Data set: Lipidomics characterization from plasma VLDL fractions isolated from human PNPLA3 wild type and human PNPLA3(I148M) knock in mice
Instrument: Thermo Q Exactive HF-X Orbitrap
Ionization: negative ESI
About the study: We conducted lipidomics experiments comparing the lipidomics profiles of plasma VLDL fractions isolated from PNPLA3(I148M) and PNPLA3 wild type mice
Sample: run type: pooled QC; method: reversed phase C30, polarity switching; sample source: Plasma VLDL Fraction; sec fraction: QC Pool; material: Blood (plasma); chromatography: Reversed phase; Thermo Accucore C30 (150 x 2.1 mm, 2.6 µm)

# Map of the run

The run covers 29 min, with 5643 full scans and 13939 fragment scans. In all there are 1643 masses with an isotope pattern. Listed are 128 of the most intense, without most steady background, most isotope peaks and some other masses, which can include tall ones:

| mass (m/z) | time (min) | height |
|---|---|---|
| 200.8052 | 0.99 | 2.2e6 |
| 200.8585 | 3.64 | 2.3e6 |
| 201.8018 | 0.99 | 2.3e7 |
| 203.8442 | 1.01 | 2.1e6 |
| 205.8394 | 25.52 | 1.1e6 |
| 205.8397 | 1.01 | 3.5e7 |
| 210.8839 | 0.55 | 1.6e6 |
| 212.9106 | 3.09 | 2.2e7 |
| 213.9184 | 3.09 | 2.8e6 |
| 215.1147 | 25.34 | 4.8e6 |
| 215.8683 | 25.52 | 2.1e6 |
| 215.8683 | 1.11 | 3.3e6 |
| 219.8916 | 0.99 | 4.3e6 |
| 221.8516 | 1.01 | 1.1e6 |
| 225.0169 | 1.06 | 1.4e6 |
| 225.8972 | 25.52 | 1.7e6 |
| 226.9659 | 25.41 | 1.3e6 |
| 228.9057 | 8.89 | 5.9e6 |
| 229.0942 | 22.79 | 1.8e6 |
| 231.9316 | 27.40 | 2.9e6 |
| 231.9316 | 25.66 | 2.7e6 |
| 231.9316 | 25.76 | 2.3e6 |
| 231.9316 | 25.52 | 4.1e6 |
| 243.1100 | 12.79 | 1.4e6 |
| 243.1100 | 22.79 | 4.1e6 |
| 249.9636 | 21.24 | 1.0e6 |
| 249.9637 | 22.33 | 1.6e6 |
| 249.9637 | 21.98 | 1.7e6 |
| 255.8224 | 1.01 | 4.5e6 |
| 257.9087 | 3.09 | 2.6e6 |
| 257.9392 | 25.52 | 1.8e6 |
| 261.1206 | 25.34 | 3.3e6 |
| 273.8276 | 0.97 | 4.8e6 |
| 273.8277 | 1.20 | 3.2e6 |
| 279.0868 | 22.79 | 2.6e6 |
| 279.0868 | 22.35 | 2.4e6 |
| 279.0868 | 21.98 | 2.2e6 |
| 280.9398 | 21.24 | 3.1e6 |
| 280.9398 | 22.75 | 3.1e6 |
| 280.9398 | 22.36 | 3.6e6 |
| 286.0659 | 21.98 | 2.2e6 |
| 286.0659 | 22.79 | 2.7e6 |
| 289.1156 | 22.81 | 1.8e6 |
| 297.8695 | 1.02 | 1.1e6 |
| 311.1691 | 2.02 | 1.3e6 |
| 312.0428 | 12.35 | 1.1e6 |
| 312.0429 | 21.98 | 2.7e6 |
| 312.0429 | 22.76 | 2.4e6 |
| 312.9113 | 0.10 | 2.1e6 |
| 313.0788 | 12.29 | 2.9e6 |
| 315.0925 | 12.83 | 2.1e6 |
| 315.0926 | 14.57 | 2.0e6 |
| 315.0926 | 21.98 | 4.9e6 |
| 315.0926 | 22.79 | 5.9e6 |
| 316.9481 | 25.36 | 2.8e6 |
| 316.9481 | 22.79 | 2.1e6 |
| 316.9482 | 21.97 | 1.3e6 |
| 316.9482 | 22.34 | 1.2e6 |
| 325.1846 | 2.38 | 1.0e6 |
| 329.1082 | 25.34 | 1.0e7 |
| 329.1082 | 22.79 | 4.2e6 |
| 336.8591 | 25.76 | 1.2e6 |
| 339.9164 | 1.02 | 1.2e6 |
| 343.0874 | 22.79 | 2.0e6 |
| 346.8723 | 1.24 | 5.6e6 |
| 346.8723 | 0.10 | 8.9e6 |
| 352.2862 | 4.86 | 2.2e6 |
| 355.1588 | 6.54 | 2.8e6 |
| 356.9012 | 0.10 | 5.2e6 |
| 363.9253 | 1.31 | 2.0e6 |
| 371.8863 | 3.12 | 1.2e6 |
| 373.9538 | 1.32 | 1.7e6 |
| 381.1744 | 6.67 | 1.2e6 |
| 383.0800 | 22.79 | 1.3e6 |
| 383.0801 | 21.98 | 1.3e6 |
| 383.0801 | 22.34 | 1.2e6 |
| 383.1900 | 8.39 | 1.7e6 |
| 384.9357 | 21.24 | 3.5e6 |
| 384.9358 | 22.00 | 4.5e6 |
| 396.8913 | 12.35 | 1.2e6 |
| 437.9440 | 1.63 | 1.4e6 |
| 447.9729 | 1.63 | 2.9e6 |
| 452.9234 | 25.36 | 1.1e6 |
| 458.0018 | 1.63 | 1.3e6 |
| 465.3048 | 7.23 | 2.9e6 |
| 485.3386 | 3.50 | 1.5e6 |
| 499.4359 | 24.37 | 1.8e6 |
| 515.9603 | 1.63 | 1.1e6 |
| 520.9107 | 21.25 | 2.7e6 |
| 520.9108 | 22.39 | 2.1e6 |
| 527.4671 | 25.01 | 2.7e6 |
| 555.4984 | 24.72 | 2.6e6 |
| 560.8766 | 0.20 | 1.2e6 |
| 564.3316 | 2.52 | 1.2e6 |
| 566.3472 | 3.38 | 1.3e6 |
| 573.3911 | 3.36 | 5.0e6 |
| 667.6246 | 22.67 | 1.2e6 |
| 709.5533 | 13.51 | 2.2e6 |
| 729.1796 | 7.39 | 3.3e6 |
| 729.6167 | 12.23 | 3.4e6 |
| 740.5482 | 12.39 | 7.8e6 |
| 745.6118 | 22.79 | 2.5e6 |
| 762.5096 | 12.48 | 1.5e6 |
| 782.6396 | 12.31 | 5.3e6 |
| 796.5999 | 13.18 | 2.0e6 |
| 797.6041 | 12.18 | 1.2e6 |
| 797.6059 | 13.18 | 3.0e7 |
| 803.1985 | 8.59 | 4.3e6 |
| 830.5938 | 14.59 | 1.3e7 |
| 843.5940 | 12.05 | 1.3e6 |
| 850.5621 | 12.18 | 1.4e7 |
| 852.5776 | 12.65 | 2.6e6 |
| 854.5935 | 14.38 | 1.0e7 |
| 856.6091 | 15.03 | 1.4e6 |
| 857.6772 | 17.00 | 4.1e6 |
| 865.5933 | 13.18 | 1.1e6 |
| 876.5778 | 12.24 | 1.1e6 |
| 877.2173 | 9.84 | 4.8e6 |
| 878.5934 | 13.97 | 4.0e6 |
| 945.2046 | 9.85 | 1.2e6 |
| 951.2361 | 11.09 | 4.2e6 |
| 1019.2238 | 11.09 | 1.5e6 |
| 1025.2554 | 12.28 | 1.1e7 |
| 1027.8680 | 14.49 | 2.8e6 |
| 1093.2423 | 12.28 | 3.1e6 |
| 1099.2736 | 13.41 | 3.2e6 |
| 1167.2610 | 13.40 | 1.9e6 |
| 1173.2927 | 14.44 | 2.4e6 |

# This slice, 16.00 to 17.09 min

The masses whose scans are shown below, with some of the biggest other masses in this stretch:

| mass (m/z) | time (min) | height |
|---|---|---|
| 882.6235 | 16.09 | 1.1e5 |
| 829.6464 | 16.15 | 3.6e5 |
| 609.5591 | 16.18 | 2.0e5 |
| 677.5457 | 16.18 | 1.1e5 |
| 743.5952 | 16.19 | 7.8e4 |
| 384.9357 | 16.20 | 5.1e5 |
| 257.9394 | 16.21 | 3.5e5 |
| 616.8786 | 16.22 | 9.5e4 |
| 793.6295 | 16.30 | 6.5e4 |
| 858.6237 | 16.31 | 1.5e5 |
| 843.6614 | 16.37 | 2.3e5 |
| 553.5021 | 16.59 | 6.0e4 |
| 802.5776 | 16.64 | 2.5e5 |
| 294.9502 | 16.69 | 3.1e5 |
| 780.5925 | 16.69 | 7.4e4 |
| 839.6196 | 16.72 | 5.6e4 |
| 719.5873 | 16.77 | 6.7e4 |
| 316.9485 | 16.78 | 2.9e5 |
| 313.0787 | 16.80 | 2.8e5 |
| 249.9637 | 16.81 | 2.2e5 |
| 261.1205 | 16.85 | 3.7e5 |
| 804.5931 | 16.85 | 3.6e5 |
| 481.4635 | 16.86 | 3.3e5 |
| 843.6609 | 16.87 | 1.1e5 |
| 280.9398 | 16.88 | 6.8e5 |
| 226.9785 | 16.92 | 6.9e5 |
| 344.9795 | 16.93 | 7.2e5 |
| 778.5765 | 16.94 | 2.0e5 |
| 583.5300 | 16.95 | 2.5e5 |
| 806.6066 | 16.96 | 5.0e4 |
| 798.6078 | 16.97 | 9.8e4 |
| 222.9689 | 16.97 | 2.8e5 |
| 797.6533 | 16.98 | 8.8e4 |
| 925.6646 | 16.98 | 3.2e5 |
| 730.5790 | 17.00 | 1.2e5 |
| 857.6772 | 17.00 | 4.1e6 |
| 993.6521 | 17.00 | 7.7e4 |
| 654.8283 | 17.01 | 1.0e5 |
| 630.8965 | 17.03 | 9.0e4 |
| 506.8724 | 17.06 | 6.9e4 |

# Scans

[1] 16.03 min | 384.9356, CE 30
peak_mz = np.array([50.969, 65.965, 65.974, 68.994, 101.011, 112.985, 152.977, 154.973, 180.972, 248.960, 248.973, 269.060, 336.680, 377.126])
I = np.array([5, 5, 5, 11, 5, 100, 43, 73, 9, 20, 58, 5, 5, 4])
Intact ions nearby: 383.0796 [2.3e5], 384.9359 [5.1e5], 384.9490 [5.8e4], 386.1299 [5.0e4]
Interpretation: Reads as inorganic or metal-containing ion.

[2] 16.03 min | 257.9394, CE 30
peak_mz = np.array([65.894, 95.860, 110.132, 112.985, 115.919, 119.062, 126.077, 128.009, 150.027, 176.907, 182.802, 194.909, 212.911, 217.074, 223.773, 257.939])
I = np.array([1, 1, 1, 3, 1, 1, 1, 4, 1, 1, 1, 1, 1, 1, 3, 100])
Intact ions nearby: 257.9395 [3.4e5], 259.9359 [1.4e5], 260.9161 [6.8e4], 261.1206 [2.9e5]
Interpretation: Reads as inorganic or metal-containing ion.

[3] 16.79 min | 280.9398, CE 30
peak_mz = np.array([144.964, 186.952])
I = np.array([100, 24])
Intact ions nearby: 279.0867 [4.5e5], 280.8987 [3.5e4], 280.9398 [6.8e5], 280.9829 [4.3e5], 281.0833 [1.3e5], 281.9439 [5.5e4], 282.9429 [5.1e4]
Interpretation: Reads as inorganic or metal-containing ion.

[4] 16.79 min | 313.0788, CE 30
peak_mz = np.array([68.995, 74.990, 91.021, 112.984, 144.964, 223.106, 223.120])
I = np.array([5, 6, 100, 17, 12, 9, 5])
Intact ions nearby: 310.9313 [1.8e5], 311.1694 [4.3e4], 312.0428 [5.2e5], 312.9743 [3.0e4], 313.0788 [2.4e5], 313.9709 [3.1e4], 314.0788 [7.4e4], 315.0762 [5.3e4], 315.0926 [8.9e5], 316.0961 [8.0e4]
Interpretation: Ranked ion formulas (unconfirmed): C12H17N4O2S2- 0.10. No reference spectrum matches.

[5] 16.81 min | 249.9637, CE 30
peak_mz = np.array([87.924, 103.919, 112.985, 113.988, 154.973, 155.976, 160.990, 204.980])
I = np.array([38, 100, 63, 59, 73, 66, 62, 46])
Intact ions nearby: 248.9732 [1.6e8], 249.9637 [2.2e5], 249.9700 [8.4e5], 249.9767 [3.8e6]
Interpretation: Reads as inorganic or metal-containing ion. The spectrum may be mixed.

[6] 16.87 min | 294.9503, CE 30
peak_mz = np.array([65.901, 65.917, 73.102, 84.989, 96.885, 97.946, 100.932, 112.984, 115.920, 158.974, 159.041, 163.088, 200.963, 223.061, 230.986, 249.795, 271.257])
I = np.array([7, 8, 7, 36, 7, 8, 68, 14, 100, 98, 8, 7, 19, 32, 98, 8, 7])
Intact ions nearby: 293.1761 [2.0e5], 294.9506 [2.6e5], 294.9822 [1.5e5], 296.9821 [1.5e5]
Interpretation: Reads as inorganic or metal-containing ion.

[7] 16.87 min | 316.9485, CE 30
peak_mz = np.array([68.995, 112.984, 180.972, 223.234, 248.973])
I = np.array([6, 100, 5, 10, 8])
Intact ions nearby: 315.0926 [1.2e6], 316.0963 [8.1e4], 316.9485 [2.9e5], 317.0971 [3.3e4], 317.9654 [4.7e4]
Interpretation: Reads as inorganic or metal-containing ion.

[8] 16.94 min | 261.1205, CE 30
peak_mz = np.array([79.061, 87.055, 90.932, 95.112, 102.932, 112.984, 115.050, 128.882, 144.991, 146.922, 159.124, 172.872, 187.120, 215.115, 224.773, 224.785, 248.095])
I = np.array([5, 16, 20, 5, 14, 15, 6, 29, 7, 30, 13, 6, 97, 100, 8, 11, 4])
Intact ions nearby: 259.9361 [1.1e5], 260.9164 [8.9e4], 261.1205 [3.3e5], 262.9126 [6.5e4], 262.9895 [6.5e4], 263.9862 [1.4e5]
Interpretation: Ion formula probably C9H17N4O5-.
Annotated peaks: 115.050 = C4H7N2O2- (C5H10N2O3 lost) | 159.124 = C6H15N4O- (C3H2O4 lost) | 187.120 = C7H15N4O2- (C2H2O3 lost) | 215.115 = C8H15N4O3- (CH2O2 lost)

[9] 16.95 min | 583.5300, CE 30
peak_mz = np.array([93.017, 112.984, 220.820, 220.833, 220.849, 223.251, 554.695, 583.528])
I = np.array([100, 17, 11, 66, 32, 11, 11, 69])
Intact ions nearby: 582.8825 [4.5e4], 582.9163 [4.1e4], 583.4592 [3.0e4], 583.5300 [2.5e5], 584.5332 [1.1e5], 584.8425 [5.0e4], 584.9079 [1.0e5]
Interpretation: Ion formula probably C36H71O5-. Another ion of the same compound would help confirm this. Much of the strong signal is not assigned to this ion.

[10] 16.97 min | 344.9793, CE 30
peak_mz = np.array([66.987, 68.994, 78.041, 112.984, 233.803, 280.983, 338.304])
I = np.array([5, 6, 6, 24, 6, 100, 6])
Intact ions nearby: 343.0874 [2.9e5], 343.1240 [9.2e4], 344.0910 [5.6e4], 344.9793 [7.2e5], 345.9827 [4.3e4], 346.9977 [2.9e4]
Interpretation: Ranked ion formulas (unconfirmed): C9H7N4O7P2- 0.11. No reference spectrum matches.

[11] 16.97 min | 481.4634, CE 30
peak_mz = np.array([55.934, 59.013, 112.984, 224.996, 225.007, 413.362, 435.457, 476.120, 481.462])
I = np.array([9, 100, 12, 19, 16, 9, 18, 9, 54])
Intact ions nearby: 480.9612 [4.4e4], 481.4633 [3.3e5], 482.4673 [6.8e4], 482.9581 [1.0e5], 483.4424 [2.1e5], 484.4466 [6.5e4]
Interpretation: Ion formula probably C31H61O3-.

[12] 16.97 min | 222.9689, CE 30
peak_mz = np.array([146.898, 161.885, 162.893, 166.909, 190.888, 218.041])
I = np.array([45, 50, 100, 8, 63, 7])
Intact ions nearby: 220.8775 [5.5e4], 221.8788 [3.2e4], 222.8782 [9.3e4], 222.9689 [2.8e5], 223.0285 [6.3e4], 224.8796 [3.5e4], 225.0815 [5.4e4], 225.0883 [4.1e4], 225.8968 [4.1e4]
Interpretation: Reads as inorganic or metal-containing ion.

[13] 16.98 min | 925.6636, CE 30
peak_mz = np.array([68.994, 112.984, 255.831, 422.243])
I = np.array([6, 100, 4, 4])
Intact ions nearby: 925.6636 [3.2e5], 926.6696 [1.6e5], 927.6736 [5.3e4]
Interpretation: Ion formula probably C49H95N2NaO10P-. Another ion of the same compound would help confirm this.
Annotated peaks: 112.984 = C2H2NaO4- | 422.243 = C21H38NNaO4P-

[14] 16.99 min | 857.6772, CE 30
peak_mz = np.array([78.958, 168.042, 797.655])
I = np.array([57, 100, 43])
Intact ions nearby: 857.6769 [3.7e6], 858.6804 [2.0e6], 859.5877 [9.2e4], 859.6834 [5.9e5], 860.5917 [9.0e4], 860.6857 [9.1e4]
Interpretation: Level 3: SM 42:2;O2 | C47H93N2O6P | [M+HCOO]-.
Annotated peaks: 168.042 = C4H11NO4P- | 797.655 = C46H90N2O6P- (C2H4O2 lost)

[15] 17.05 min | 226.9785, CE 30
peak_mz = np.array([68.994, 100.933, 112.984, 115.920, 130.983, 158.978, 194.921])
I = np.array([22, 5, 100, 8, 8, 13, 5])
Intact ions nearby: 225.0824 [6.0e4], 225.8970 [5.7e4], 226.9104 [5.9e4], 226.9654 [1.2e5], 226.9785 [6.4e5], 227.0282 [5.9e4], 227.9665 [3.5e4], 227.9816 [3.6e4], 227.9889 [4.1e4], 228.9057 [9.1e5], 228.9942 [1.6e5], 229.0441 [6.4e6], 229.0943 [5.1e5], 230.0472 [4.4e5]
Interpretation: Reads as inorganic or metal-containing ion.

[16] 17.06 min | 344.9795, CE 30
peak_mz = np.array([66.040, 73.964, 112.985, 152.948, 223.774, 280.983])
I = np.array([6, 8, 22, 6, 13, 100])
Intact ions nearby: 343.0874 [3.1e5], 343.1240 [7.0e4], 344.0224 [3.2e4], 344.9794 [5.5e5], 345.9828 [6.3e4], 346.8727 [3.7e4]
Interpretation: Reads as inorganic or metal-containing ion.

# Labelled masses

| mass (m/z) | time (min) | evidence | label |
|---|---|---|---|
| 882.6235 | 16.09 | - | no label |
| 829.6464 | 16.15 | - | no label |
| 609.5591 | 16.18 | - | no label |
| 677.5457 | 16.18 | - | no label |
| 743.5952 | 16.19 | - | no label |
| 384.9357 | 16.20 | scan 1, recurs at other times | probably an inorganic or metal-containing ion (perhaps background, or a peak's tail) |
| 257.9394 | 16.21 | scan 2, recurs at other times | probably an inorganic or metal-containing ion (perhaps background, or a peak's tail) |
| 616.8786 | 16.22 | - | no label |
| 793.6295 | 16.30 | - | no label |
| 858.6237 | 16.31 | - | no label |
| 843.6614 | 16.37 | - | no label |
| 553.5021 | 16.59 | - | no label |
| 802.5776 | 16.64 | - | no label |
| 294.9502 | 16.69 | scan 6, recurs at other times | probably an inorganic or metal-containing ion (perhaps background, or a peak's tail) |
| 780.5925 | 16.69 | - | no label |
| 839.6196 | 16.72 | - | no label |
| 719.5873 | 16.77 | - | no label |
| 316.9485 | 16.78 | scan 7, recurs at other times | probably an inorganic or metal-containing ion (perhaps background, or a peak's tail) |
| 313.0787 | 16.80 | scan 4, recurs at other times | no label (perhaps background, or a peak's tail) |
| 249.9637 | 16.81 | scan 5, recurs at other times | probably an inorganic or metal-containing ion (perhaps background, or a peak's tail) |
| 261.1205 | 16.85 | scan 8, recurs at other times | tentatively C9H17N4O5- (perhaps background, or a peak's tail) |
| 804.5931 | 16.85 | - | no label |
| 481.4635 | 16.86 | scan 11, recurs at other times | tentatively C31H61O3- (perhaps background, or a peak's tail) |
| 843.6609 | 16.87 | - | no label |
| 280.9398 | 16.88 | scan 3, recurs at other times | probably an inorganic or metal-containing ion (perhaps background, or a peak's tail) |
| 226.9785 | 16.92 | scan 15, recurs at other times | probably an inorganic or metal-containing ion (perhaps background, or a peak's tail) |
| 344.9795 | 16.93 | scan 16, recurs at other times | probably an inorganic or metal-containing ion (perhaps background, or a peak's tail) |
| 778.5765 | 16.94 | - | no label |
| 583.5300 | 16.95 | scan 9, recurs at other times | tentatively C36H71O5- (the spectrum may be mixed) (perhaps background, or a peak's tail) |
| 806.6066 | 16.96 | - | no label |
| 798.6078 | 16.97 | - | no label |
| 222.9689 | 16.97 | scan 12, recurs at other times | probably an inorganic or metal-containing ion (perhaps background, or a peak's tail) |
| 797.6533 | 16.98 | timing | probably an in-source fragment of the molecule that gives 857.6772 (SM 42:2;O2) |
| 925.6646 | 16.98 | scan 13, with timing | probably [M+HCOO+HCOONa]- of the molecule that gives 857.6772 (SM 42:2;O2) |
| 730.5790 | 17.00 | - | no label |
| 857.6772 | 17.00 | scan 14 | SM 42:2;O2, C47H93N2O6P [M+HCOO]- |
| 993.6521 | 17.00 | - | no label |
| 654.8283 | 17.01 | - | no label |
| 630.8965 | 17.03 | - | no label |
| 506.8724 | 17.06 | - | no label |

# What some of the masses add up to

- At 17.00 min, 3 masses probably come from one molecule, SM 42:2;O2 (C47H93N2O6P): 857.6772 [M+HCOO]-, 925.6646 [M+HCOO+HCOONa]- and 797.6533 fragment.